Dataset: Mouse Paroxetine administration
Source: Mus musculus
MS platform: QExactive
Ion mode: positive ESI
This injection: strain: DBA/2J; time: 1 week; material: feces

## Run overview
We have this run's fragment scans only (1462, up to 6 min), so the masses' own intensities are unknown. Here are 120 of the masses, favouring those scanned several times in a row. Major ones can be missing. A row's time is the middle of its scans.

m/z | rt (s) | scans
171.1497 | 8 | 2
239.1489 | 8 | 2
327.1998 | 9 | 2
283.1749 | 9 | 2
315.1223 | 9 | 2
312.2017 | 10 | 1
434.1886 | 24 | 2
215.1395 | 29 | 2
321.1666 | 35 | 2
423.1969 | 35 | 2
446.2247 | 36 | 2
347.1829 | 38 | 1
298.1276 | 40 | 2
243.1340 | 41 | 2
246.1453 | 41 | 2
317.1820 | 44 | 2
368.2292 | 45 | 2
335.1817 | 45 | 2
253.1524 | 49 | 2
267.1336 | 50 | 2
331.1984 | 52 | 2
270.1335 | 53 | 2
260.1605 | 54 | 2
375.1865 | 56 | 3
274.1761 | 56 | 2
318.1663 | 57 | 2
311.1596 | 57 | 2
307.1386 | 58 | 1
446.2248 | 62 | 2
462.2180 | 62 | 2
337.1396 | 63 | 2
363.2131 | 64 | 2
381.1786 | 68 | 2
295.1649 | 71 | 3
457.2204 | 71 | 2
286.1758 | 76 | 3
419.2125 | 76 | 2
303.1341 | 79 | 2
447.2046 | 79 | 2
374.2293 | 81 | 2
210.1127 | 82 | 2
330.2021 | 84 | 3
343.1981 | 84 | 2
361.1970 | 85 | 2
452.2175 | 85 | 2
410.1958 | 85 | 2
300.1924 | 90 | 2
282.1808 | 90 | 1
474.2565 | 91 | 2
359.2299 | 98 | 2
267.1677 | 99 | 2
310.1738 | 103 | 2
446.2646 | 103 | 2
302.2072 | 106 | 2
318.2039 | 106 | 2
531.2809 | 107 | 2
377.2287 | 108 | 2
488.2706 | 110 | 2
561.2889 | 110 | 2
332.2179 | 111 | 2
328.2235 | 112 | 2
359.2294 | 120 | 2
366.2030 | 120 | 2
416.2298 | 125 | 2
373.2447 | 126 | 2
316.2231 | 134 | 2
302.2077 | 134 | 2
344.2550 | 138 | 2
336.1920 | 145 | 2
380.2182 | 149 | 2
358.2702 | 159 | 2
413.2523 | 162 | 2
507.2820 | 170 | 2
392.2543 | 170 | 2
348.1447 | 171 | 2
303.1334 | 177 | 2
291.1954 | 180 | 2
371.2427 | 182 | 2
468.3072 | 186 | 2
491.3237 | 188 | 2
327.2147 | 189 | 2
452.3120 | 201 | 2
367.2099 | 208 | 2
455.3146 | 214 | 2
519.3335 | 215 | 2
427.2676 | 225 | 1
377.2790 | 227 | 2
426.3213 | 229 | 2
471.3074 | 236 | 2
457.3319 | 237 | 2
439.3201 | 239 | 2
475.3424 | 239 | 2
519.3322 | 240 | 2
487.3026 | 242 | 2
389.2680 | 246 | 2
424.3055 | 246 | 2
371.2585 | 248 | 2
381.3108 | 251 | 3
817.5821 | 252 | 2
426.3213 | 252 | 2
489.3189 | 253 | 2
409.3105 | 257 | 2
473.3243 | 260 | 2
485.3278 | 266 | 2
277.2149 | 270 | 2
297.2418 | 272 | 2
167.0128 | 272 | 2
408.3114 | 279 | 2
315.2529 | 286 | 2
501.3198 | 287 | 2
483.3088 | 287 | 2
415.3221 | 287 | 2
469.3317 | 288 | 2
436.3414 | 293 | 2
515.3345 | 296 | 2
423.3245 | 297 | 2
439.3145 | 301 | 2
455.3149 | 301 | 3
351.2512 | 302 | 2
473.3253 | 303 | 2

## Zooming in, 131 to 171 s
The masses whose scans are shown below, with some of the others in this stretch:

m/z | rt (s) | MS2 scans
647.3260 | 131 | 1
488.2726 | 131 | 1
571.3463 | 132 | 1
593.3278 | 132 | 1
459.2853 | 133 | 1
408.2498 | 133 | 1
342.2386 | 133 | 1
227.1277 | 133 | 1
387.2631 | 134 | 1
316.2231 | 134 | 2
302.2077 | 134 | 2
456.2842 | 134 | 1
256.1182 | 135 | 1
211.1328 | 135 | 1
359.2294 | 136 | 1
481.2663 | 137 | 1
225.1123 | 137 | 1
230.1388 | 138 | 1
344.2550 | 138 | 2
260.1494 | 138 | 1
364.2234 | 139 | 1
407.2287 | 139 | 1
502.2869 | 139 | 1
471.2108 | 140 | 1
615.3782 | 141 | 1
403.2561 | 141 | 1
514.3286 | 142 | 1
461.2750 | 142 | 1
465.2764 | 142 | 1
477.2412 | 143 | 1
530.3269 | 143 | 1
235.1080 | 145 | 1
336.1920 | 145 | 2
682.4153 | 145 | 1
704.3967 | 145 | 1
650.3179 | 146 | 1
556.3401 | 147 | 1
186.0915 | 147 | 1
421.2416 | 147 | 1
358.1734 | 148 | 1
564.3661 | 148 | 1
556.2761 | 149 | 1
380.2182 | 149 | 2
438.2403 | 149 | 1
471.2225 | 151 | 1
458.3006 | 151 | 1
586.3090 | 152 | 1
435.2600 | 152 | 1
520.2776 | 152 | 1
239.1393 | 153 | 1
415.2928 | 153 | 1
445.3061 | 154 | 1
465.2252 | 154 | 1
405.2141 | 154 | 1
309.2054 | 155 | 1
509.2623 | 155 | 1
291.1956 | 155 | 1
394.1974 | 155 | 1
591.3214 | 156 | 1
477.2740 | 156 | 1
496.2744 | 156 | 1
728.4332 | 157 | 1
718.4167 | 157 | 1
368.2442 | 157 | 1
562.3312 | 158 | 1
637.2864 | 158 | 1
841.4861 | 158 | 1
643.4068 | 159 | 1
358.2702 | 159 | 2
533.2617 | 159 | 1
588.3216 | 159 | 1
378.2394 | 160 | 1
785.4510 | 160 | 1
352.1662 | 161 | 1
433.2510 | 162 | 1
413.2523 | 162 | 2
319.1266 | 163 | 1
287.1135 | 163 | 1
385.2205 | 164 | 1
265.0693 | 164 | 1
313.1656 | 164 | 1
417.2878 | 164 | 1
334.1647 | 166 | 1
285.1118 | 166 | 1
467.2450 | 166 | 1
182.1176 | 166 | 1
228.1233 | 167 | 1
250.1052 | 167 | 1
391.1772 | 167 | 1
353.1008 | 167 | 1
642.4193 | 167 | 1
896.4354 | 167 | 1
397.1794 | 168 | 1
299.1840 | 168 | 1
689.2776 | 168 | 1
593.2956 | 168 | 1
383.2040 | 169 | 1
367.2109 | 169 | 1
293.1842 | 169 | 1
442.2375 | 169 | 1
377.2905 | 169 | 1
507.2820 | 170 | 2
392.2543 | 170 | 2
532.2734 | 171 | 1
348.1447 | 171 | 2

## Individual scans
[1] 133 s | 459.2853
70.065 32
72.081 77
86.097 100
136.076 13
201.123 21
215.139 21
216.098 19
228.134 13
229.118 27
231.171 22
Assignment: C21H39N4O7+; most likely C21H38N4O7 as [M+H]+. No structure assigned. Class: Polypeptides.
Annotated peaks:
- 70.065 C4H8N+
- 72.081 C4H10N+
- 86.097 C5H12N+
- 136.076 C8H10NO+
- 201.123 C9H17N2O3+
- 215.139 C10H19N2O3+
- 216.098 C8H14N3O4+
- 228.134 C10H18N3O3+
- 229.118 C10H17N2O4+
- 231.171 C11H23N2O3+
Structure candidates for C21H38N4O7 [M+H]+, most likely first:
- CC(C)CC(NC(=O)C(NC(=O)C(N)CCC(=O)O)C(C)C)C(=O)NC(C(=O)O)C(C)C (in silico): 0.16
- something else: 0.84

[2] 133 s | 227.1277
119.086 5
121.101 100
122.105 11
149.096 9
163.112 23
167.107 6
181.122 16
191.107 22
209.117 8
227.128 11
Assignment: C12H19O4+; most likely C12H18O4 as [M+H]+. No structure assigned.
Annotated peaks:
- 119.086 C9H11+
- 121.101 C9H13+
- 149.096 C10H13O+ loss of C2H6O3
- 163.112 C11H15O+ loss of CH2O2 + H2O
- 167.107 C10H15O2+ loss of C2H4O2
- 181.122 C11H17O2+ loss of CH2O2
- 191.107 C12H15O2+ loss of 2 H2O
- 209.117 C12H17O3+ loss of H2O
- 227.128 C12H19O4+ (precursor)
Structure candidates for C12H18O4 [M+H]+, most likely first:
- 12-hydroxyjasmonic acid, O=C(O)CC1CCC(=O)C1CC=CCCO: 0.14
- 5-[4-(5-oxooxolan-2-yl)butyl]oxolan-2-one, O=C1CCC(CCCCC2CCC(=O)O2)O1: 0.14
- something else: 0.72

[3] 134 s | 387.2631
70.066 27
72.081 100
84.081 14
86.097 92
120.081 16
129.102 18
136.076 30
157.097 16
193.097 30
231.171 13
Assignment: C18H35N4O5+; most likely C18H34N4O5 as [M+H]+. No structure assigned. Class: Polypeptides.
Annotated peaks:
- 70.066 C4H8N+
- 72.081 C4H10N+
- 84.081 C5H10N+
- 86.097 C5H12N+
- 129.102 C6H13N2O+
- 136.076 C8H10NO+
- 157.097 C7H13N2O2+
- 193.097 C10H13N2O2+
- 231.171 C11H23N2O3+

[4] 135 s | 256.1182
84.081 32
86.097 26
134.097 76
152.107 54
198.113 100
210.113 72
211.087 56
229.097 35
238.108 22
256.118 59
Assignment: C12H18NO5+; most likely C12H17NO5 as [M+H]+. No structure assigned.
Annotated peaks:
- 84.081 C5H10N+
- 86.097 C5H12N+
- 134.097 C9H12N+
- 152.107 C9H14NO+
- 198.113 C10H16NO3+ loss of C2H2O2
- 210.113 C11H16NO3+ loss of CH2O2
- 238.108 C12H16NO4+ loss of H2O
- 256.118 C12H18NO5+ (precursor)

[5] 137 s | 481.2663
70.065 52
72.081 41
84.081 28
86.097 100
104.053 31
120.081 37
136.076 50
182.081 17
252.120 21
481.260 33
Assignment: Comes out with scan 1, and together they fit one molecule, C21H38N4O7, as [M+H]+ there and [M+Na]+ here. Going by this scan only: Small ions: 86.097 C5H12N+, 84.081 C5H10N+, 72.081 C4H10N+, 70.065 C4H8N+. No confident formula. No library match.

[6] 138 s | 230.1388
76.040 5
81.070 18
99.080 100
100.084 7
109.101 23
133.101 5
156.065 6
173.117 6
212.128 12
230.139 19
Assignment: The ion is C11H20NO4+. Class: Carboxylic acids and derivatives.
Annotated peaks:
- 76.040 C2H6NO2+
- 81.070 C6H9+
- 99.080 C6H11O+
- 109.101 C8H13+
- 133.101 C10H13+
- 156.065 C7H10NO3+ loss of C4H10O
- 173.117 C9H17O3+ loss of C2H3NO
- 212.128 C11H18NO3+ loss of H2O
- 230.139 C11H20NO4+ (precursor)

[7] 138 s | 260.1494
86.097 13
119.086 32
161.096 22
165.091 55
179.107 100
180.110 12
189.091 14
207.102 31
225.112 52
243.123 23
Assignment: C12H22NO5+; most likely C12H18O5 as [M+NH4]+. No structure assigned.
Annotated peaks:
- 119.086 C9H11+
- 161.096 C11H13O+
- 165.091 C10H13O2+
- 179.107 C11H15O2+
- 189.091 C12H13O2+
- 207.102 C12H15O3+ loss of 2 H2O + NH3
- 225.112 C12H17O4+ loss of H2O + NH3
- 243.123 C12H19O5+ loss of NH3

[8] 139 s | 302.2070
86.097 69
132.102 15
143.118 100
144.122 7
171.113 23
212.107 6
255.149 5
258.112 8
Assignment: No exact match. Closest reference: ValylIsoleucine, CCC(C)C(NC(=O)C(N)C(C)C)C(=O)O ([M+H]+ 231.1703), shifted by +71.0371 (+C3H5NO). Formula C14H27N3O4, [M+H]+. The link is tentative.
Annotated peaks:
- 86.097 C5H12N+
- 132.102 C6H14NO2+
- 143.118 C7H15N2O+

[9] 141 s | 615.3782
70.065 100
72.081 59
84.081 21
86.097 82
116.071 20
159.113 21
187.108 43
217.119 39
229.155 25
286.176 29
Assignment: Small ions: 116.071 C5H10NO2+, 86.097 C5H12N+, 84.081 C5H10N+, 72.081 C4H10N+, 70.065 C4H8N+. No confident formula. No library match.

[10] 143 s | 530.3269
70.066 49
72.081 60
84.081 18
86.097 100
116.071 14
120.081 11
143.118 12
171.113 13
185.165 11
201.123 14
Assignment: Small ions: 116.071 C5H10NO2+, 86.097 C5H12N+, 84.081 C5H10N+, 72.081 C4H10N+, 70.066 C4H8N+. No confident formula. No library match.

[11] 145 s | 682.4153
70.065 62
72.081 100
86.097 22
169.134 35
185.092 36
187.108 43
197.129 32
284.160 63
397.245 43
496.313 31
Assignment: C32H56N7O9+; most likely C32H55N7O9 as [M+H]+. No structure assigned. Class: Polypeptides.
Annotated peaks:
- 70.065 C4H8N+
- 72.081 C4H10N+
- 86.097 C5H12N+
- 169.134 C9H17N2O+
- 185.092 C8H13N2O3+
- 187.108 C8H15N2O3+
- 197.129 C10H17N2O2+
- 284.160 C13H22N3O4+
- 496.313 C24H42N5O6+

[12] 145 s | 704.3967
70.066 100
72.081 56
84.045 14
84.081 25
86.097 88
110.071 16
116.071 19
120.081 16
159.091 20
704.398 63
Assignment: Elutes with scan 11, and together they fit one molecule, C32H55N7O9, as [M+H]+ there and [M+Na]+ here. That would make the ion C32H55N7NaO9+.
Annotated peaks:
- 70.066 C4H8N+
- 72.081 C4H10N+
- 84.045 C4H6NO+
- 84.081 C5H10N+
- 86.097 C5H12N+
- 110.071 C5H8N3+
- 116.071 C5H10NO2+
- 159.091 C10H11N2+
- 704.398 C32H55N7NaO9+ (precursor)

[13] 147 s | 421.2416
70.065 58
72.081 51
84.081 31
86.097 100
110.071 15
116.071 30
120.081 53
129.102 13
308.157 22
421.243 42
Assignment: C19H34N4NaO5+; most likely C19H34N4O5 as [M+Na]+. No structure assigned.
Annotated peaks:
- 70.065 C4H8N+
- 72.081 C4H10N+
- 84.081 C5H10N+
- 86.097 C5H12N+
- 110.071 C5H8N3+
- 116.071 C5H10NO2+
- 129.102 C6H13N2O+
- 308.157 C13H23N3NaO4+
- 421.243 C19H34N4NaO5+ (precursor)
Structure candidates for C19H34N4O5 [M+Na]+, most likely first:
- Ile-Gly-Leu-Pro, CCC(C)C(N)C(=O)NCC(=O)NC(CC(C)C)C(=O)N1CCCC1C(=O)O: 0.07
- CCC(C)C(N)C(=O)NCC(=O)NC(C(=O)N1CCCC1C(=O)O)C(C)CC (in silico): 0.06
- CCC(C)C(NC(=O)CNC(=O)C(N)CC(C)C)C(=O)N1CCCC1C(=O)O (in silico): 0.03
- something else: 0.84

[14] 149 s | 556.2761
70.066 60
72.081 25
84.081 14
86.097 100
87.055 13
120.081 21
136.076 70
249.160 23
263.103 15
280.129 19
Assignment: C28H38N5O7+; most likely C28H37N5O7 as [M+H]+. No structure assigned. Class: Polypeptides.
Annotated peaks:
- 70.066 C4H8N+
- 72.081 C4H10N+
- 84.081 C5H10N+
- 86.097 C5H12N+
- 87.055 C3H7N2O+
- 136.076 C8H10NO+
- 249.160 C14H21N2O2+
- 263.103 C13H15N2O4+
- 280.129 C13H18N3O4+
Structure candidates for C28H37N5O7 [M+H]+, most likely first:
- CCC(C)C(N)C(=O)NC(Cc1ccc(O)cc1)C(=O)NC(CC(N)=O)C(=O)NC(Cc1ccccc1)C(=O)O (in silico): 0.12
- something else: 0.88

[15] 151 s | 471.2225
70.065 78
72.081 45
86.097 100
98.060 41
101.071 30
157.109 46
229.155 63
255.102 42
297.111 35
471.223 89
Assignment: Small ions: 101.071 C4H9N2O+, 86.097 C5H12N+, 72.081 C4H10N+, 70.065 C4H8N+. No confident formula. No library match.

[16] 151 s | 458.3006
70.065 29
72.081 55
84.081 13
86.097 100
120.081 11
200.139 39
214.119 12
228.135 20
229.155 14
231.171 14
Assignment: C21H40N5O6+; most likely C21H39N5O6 as [M+H]+. No structure assigned.
Annotated peaks:
- 70.065 C4H8N+
- 72.081 C4H10N+
- 84.081 C5H10N+
- 86.097 C5H12N+
- 200.139 C9H18N3O2+
- 214.119 C9H16N3O3+
- 228.135 C10H18N3O3+
- 229.155 C11H21N2O3+
- 231.171 C11H23N2O3+

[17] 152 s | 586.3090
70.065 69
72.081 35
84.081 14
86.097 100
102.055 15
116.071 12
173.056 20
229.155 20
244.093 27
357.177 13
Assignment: Tentatively CCC(C)C(NC(=O)C(CC(=O)O)NC(=O)C(NC(=O)C1CCCN1C(=O)C(N)CCC(=O)O)C(C)CC)C(=O)O or a related isomer (C26H43N5O10, [M+H]+). Class: Polypeptides. This scan alone may not settle the call.
Annotated peaks:
- 70.065 C4H8N+
- 72.081 C4H10N+
- 84.081 C5H10N+
- 86.097 C5H12N+
- 102.055 C4H8NO2+
- 116.071 C5H10NO2+
- 173.056 C6H9N2O4+
- 229.155 C11H21N2O3+
- 244.093 C9H14N3O5+

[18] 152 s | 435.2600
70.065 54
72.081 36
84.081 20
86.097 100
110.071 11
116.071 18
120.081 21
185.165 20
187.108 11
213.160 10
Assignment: C22H35N4O5+; most likely C22H34N4O5 as [M+H]+. No structure assigned. Class: Polypeptides.
Annotated peaks:
- 70.065 C4H8N+
- 72.081 C4H10N+
- 84.081 C5H10N+
- 86.097 C5H12N+
- 110.071 C5H8N3+
- 116.071 C5H10NO2+
- 185.165 C10H21N2O+
- 187.108 C8H15N2O3+
- 213.160 C11H21N2O2+

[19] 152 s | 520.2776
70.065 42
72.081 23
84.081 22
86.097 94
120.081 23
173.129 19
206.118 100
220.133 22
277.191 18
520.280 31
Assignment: Small ions: 86.097 C5H12N+, 84.081 C5H10N+, 72.081 C4H10N+, 70.065 C4H8N+. No confident formula. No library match.

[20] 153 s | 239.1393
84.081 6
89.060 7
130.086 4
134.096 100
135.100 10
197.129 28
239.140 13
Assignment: C12H19N2O3+; most likely C12H18N2O3 as [M+H]+. No structure assigned. Class: Carboxylic acids and derivatives.
Annotated peaks:
- 84.081 C5H10N+
- 130.086 C6H12NO2+
- 134.096 C9H12N+
- 197.129 C10H17N2O2+ loss of C2H2O
- 239.140 C12H19N2O3+ (precursor)
Structure candidates for C12H18N2O3 [M+H]+, most likely first:
- CC(=O)NC(CCCCn1cccc1)C(=O)O (in silico): 0.13
- CC(=O)c1cccn1CCCCC(N)C(=O)O (in silico): 0.06
- something else: 0.81

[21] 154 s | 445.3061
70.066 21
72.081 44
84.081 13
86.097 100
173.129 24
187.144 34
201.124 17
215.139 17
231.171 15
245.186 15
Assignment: Small ions: 86.097 C5H12N+, 84.081 C5H10N+, 72.081 C4H10N+, 70.066 C4H8N+. Candidate ion formulas, none certain: C26H41N2O4+, score 0.38. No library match.

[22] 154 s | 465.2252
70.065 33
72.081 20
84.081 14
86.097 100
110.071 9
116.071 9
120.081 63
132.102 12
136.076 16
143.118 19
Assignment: Small ions: 116.071 C5H10NO2+, 86.097 C5H12N+, 84.081 C5H10N+, 72.081 C4H10N+, 70.065 C4H8N+. No confident formula. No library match.

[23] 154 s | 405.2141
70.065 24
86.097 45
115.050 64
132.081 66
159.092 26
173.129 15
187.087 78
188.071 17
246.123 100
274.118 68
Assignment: Tentatively CCC(C)C(NC(=O)C(Cc1c[nH]c2ccccc12)NC(=O)C(N)CO)C(=O)O or a related isomer (C20H28N4O5, [M+H]+). Class: Carboxylic acids and derivatives.
Annotated peaks:
- 70.065 C4H8N+
- 86.097 C5H12N+
- 115.050 C4H7N2O2+
- 132.081 C9H10N+
- 159.092 C10H11N2+
- 173.129 C8H17N2O2+
- 187.087 C11H11N2O+
- 188.071 C11H10NO2+
- 246.123 C13H16N3O2+
- 274.118 C14H16N3O3+
Structure candidates for C20H28N4O5 [M+H]+, most likely first:
- CCC(C)C(NC(=O)C(Cc1c[nH]c2ccccc12)NC(=O)C(N)CO)C(=O)O: 0.14
- CC(C)CC(NC(=O)C(Cc1c[nH]c2ccccc12)NC(=O)C(N)CO)C(=O)O: 0.10
- something else: 0.76

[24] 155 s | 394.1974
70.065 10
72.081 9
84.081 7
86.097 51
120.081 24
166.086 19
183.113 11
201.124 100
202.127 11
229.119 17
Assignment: Tentatively Asp-Ile-Phe, CCC(C)C(NC(=O)C(N)CC(=O)O)C(=O)NC(Cc1ccccc1)C(=O)O or a related isomer (C19H27N3O6, [M+H]+). Class: Polypeptides.
Annotated peaks:
- 70.065 C4H8N+
- 72.081 C4H10N+
- 84.081 C5H10N+
- 86.097 C5H12N+
- 166.086 C9H12NO2+
- 183.113 C9H15N2O2+
- 201.124 C9H17N2O3+
- 229.119 C10H17N2O4+

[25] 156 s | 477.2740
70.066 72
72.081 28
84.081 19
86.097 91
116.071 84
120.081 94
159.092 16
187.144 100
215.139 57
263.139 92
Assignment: C24H37N4O6+; most likely C24H36N4O6 as [M+H]+. No structure assigned. Class: Polypeptides.
Annotated peaks:
- 70.066 C4H8N+
- 72.081 C4H10N+
- 84.081 C5H10N+
- 86.097 C5H12N+
- 116.071 C5H10NO2+
- 159.092 C10H11N2+
- 187.144 C9H19N2O2+
- 215.139 C10H19N2O3+
- 263.139 C14H19N2O3+
Structure candidates for C24H36N4O6 [M+H]+, most likely first:
- CCC(C)C(NC(=O)C(N)C(C)O)C(=O)NC(Cc1ccccc1)C(=O)N1CCCC1C(=O)O (in silico): 0.19
- CC(C)CC(NC(=O)C(N)C(C)O)C(=O)NC(Cc1ccccc1)C(=O)N1CCCC1C(=O)O (in silico): 0.03
- something else: 0.78

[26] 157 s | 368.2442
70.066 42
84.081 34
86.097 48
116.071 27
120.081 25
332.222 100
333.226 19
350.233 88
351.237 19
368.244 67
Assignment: C20H34NO5+; most likely C20H33NO5 as [M+H]+. No structure assigned.
Annotated peaks:
- 70.066 C4H8N+
- 84.081 C5H10N+
- 86.097 C5H12N+
- 116.071 C5H10NO2+
- 332.222 C20H30NO3+ loss of 2 H2O
- 350.233 C20H32NO4+ loss of H2O
- 368.244 C20H34NO5+ (precursor)
Structure candidates for C20H33NO5 [M+H]+, most likely first:
- CC1C(O)C=CC2CC(C(O)CCCCCCC(O)CC(=O)O)C=CN21 (in silico): 0.12
- something else: 0.88

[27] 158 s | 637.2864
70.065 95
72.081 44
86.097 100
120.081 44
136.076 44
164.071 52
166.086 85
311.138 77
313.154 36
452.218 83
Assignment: C33H41N4O9+; most likely C33H40N4O9 as [M+H]+. No structure assigned. Class: Tetrapyrroles and derivatives.
Annotated peaks:
- 70.065 C4H8N+
- 72.081 C4H10N+
- 86.097 C5H12N+
- 136.076 C8H10NO+
- 164.071 C9H10NO2+
- 166.086 C9H12NO2+
- 311.138 C18H19N2O3+
- 313.154 C18H21N2O3+
- 452.218 C25H30N3O5+

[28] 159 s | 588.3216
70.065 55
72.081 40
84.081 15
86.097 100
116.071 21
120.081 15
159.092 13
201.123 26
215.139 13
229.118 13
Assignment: C26H46N5O10+; most likely C26H45N5O10 as [M+H]+. No structure assigned.
Annotated peaks:
- 70.065 C4H8N+
- 72.081 C4H10N+
- 84.081 C5H10N+
- 86.097 C5H12N+
- 116.071 C5H10NO2+
- 159.092 C10H11N2+
- 201.123 C9H17N2O3+
- 215.139 C10H19N2O3+
- 229.118 C10H17N2O4+

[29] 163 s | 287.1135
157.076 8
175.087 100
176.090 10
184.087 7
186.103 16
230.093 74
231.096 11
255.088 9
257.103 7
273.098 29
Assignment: C14H15N4O3+; most likely C14H14N4O3 as [M+H]+. No structure assigned. Class: Pteridines and derivatives.
Annotated peaks:
- 157.076 C10H9N2+
- 175.087 C10H11N2O+
- 184.087 C11H10N3+
- 186.103 C11H12N3+
- 230.093 C12H12N3O2+ loss of C2H3NO
- 255.088 C13H11N4O2+ loss of CH4O
- 257.103 C13H13N4O2+ loss of CH2O
- 273.098 C13H13N4O3+ loss of CH2
Structure candidates for C14H14N4O3 [M+H]+, most likely first:
- 10-(methoxymethyl)-7,8-dimethylbenzo[g]pteridine-2,4-dione, COCn1c2nc(=O)[nH]c(=O)c-2nc2cc(C)c(C)cc21: 0.32
- 10-(2-hydroxyethyl)-7,8-dimethylbenzo[g]pteridine-2,4-dione, Cc1cc2nc3c(=O)[nH]c(=O)nc-3n(CCO)c2cc1C: 0.08
- COCn1c(=O)nc(O)c2nc3cc(C)c(C)cc3nc21 (in silico): 0.04
- Cc1cc2c(cc1C)[n+]([O-])c1c(=O)n(C)c(=O)nc-1n2C: 0.03
- something else: 0.53

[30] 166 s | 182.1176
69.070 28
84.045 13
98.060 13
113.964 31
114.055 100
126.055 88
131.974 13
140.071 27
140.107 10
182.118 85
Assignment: C10H16NO2+; most likely C10H15NO2 as [M+H]+. No structure assigned.
Annotated peaks:
- 69.070 C5H9+
- 84.045 C4H6NO+ loss of C6H10O
- 98.060 C5H8NO+ loss of C5H8O
- 114.055 C5H8NO2+ loss of C5H8
- 126.055 C6H8NO2+ loss of C4H8
- 140.071 C7H10NO2+ loss of C3H6
- 140.107 C8H14NO+ loss of C2H2O
- 182.118 C10H16NO2+ (precursor)

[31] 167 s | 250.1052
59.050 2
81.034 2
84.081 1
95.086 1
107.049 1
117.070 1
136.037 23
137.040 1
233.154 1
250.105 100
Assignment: C11H17NNaO4+; most likely C11H17NO4 as [M+Na]+. No structure assigned.
Annotated peaks:
- 59.050 C3H7O+
- 81.034 C5H5O+
- 84.081 C5H10N+
- 95.086 C7H11+
- 107.049 C7H7O+
- 117.070 C9H9+
- 136.037 C5H7NNaO2+
- 250.105 C11H17NNaO4+ (precursor)

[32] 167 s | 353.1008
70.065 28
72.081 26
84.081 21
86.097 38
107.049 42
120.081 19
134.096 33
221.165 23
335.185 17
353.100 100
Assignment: Small ions: 134.096 C9H12N+, 86.097 C5H12N+, 84.081 C5H10N+, 72.081 C4H10N+, 70.065 C4H8N+. Candidate ion formulas, none certain: C12H21N2O8S+, score 0.11. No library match.

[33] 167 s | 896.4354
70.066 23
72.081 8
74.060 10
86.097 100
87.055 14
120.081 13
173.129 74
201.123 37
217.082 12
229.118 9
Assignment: Best ion formula, uncertain: C39H62N9O15+.
Annotated peaks:
- 70.066 C4H8N+
- 72.081 C4H10N+
- 74.060 C3H8NO+
- 86.097 C5H12N+
- 87.055 C3H7N2O+
- 173.129 C8H17N2O2+
- 201.123 C9H17N2O3+
- 229.118 C10H17N2O4+

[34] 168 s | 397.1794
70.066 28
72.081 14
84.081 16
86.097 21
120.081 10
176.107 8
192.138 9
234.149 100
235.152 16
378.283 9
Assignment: Small ions: 86.097 C5H12N+, 84.081 C5H10N+, 72.081 C4H10N+, 70.066 C4H8N+. Candidate ion formulas, none certain: C19H29N2O5S+, score 0.20. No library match.

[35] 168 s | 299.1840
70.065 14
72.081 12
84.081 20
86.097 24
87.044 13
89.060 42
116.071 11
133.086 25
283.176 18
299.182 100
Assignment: Small ions: 89.060 C4H9O2+, 87.044 C4H7O2+, 86.097 C5H12N+, 84.081 C5H10N+, 72.081 C4H10N+, 70.065 C4H8N+. No confident formula. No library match.

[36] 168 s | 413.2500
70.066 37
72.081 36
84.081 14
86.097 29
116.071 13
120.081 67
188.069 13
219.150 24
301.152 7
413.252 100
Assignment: Small ions: 116.071 C5H10NO2+, 86.097 C5H12N+, 84.081 C5H10N+, 72.081 C4H10N+, 70.066 C4H8N+. No confident formula. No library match.

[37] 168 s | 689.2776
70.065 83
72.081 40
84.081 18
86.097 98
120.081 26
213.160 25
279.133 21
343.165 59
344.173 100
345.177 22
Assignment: Small ions: 86.097 C5H12N+, 84.081 C5H10N+, 72.081 C4H10N+, 70.065 C4H8N+. No confident formula. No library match.

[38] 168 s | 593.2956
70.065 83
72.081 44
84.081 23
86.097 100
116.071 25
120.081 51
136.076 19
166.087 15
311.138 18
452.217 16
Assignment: Small ions: 116.071 C5H10NO2+, 86.097 C5H12N+, 84.081 C5H10N+, 72.081 C4H10N+, 70.065 C4H8N+. No confident formula. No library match.

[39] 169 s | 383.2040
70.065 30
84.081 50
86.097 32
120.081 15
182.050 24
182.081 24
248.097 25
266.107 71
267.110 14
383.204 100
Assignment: Small ions: 86.097 C5H12N+, 84.081 C5H10N+, 70.065 C4H8N+. No confident formula. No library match.

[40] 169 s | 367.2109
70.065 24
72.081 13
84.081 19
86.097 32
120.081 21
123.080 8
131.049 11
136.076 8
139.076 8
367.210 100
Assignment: Small ions: 86.097 C5H12N+, 84.081 C5H10N+, 72.081 C4H10N+, 70.065 C4H8N+. Candidate ion formulas, none certain: C21H27N4O2+, score 0.21. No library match.

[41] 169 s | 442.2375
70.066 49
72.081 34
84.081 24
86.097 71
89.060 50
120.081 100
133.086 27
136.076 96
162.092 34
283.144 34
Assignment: Small ions: 89.060 C4H9O2+, 86.097 C5H12N+, 84.081 C5H10N+, 72.081 C4H10N+, 70.066 C4H8N+. Candidate ion formulas, none certain: C21H36N3O5S+, score 0.11. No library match.

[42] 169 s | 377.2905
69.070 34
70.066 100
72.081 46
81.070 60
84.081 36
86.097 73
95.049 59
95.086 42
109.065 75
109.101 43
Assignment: Small ions: 109.101 C8H13+, 95.086 C7H11+, 86.097 C5H12N+, 84.081 C5H10N+, 81.070 C6H9+, 72.081 C4H10N+, 70.066 C4H8N+, 69.070 C5H9+. Candidate ion formulas, none certain: C21H37N4O2+, score 0.18. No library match.

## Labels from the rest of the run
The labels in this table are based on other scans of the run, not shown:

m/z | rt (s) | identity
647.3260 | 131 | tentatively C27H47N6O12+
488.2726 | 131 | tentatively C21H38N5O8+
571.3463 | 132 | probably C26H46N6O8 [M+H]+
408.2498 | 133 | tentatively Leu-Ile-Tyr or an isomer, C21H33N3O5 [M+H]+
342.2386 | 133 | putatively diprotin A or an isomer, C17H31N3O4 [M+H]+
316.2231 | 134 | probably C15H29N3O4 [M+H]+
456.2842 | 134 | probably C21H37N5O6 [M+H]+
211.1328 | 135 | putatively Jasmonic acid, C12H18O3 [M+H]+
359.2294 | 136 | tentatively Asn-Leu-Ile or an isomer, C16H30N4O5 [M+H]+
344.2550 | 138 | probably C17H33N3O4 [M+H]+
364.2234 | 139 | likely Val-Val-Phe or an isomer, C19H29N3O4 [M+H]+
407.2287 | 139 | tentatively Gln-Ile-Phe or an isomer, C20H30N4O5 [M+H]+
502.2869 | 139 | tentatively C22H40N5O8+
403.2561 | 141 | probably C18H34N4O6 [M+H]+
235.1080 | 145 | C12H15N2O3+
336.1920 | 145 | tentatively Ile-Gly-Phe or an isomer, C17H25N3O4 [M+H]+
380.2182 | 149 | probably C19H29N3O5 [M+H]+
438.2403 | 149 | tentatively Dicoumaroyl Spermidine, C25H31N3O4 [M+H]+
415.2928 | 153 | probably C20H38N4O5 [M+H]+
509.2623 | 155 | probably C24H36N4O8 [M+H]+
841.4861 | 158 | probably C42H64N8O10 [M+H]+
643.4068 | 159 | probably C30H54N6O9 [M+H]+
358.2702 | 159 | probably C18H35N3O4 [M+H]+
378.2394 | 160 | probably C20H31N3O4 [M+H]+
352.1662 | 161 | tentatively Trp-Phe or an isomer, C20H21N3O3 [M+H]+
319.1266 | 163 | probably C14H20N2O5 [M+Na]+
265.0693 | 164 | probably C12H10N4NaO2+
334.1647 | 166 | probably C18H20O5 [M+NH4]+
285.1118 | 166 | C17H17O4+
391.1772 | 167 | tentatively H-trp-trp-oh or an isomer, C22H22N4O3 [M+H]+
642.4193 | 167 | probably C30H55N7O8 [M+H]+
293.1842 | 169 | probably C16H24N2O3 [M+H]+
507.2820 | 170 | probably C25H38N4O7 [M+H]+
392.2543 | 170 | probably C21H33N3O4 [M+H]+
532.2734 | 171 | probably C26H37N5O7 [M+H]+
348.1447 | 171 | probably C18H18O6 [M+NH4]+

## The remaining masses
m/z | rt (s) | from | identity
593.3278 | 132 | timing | probably [M+Na]+ of the molecule that gives 571.3463 (C26H46N6O8)
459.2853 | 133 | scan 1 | probably C21H38N4O7 [M+H]+
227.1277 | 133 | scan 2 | probably C12H18O4 [M+H]+
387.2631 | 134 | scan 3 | probably C18H34N4O5 [M+H]+
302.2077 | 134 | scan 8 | probably C14H27N3O4 [M+H]+
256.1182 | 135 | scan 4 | probably C12H17NO5 [M+H]+
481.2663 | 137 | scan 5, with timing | probably [M+Na]+ of the molecule that gives 459.2853 (C21H38N4O7)
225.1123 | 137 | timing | probably [M+H-H2O]+ of the molecule that gives 260.1494 (C12H18O5)
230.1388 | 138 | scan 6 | C11H20NO4+
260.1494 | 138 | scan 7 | probably C12H18O5 [M+NH4]+
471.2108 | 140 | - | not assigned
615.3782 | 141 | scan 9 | not assigned
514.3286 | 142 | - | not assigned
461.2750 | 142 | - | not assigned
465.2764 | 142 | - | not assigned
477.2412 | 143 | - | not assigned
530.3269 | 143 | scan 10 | not assigned
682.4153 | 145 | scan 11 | probably C32H55N7O9 [M+H]+
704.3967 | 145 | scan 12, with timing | probably [M+Na]+ of the molecule that gives 682.4153 (C32H55N7O9)
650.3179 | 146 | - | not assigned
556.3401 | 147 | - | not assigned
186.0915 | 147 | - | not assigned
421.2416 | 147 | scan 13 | probably C19H34N4O5 [M+Na]+
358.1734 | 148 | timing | probably [M+Na]+ of the molecule that gives 336.1920 (tentatively Ile-Gly-Phe or an isomer)
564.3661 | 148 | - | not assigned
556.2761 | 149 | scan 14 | probably C28H37N5O7 [M+H]+
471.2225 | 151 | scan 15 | not assigned
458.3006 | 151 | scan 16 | probably C21H39N5O6 [M+H]+
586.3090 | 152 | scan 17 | tentatively CCC(C)C(NC(=O)C(CC(=O)O)NC(=O)C(NC(=O)C1CCCN1C(=O)C(N)CCC(=O)O)C(C)CC)C(=O)O or an isomer, C26H43N5O10 [M+H]+
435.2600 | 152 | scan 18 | probably C22H34N4O5 [M+H]+
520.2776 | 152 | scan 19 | not assigned
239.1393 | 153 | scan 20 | probably C12H18N2O3 [M+H]+
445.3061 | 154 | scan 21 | not assigned
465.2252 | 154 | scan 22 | not assigned
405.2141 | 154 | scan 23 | tentatively CCC(C)C(NC(=O)C(Cc1c[nH]c2ccccc12)NC(=O)C(N)CO)C(=O)O or an isomer, C20H28N4O5 [M+H]+
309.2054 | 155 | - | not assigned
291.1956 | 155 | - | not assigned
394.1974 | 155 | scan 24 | tentatively Asp-Ile-Phe or an isomer, C19H27N3O6 [M+H]+
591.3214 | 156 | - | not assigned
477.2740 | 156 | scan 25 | probably C24H36N4O6 [M+H]+
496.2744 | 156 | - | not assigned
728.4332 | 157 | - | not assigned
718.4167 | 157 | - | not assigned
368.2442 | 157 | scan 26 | probably C20H33NO5 [M+H]+
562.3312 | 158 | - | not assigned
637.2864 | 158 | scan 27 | probably C33H40N4O9 [M+H]+
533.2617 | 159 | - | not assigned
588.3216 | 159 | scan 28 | probably C26H45N5O10 [M+H]+
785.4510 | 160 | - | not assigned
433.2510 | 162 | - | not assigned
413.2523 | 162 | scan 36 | not assigned
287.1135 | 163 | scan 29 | probably C14H14N4O3 [M+H]+
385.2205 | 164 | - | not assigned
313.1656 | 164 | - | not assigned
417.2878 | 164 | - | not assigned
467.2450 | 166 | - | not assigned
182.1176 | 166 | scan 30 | probably C10H15NO2 [M+H]+
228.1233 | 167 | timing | probably [M+H]+ of the molecule that gives 250.1052 (C11H17NO4)
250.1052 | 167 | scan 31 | probably C11H17NO4 [M+Na]+
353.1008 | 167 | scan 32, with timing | probably [M+Na]+ of the molecule that gives 348.1447 (C18H18O6)
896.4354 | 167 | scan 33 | tentatively C39H62N9O15+
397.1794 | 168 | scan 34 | not assigned
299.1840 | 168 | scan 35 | not assigned
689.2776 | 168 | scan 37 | not assigned
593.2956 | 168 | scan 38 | not assigned
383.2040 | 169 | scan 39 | not assigned
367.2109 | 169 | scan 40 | not assigned
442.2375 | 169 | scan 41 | not assigned
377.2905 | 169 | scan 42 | not assigned

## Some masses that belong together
- At 132 s, 2 masses probably come from one molecule, C26H46N6O8: 571.3463 [M+H]+ and 593.3278 [M+Na]+.
- At 133 s, 2 masses probably come from one molecule, C21H38N4O7: 459.2853 [M+H]+ and 481.2663 [M+Na]+.
- At 138 s, 2 masses probably come from one molecule, C12H18O5: 260.1494 [M+NH4]+ and 225.1123 [M+H-H2O]+.
- At 145 s, 2 masses probably come from one molecule, tentatively Ile-Gly-Phe or an isomer (C17H25N3O4): 336.1920 [M+H]+ and 358.1734 [M+Na]+.
- At 145 s, 2 masses probably come from one molecule, C32H55N7O9: 682.4153 [M+H]+ and 704.3967 [M+Na]+.
- At 167 s, 2 masses probably come from one molecule, C11H17NO4: 250.1052 [M+Na]+ and 228.1233 [M+H]+.
- At 171 s, 2 masses probably come from one molecule, C18H18O6: 348.1447 [M+NH4]+ and 353.1008 [M+Na]+.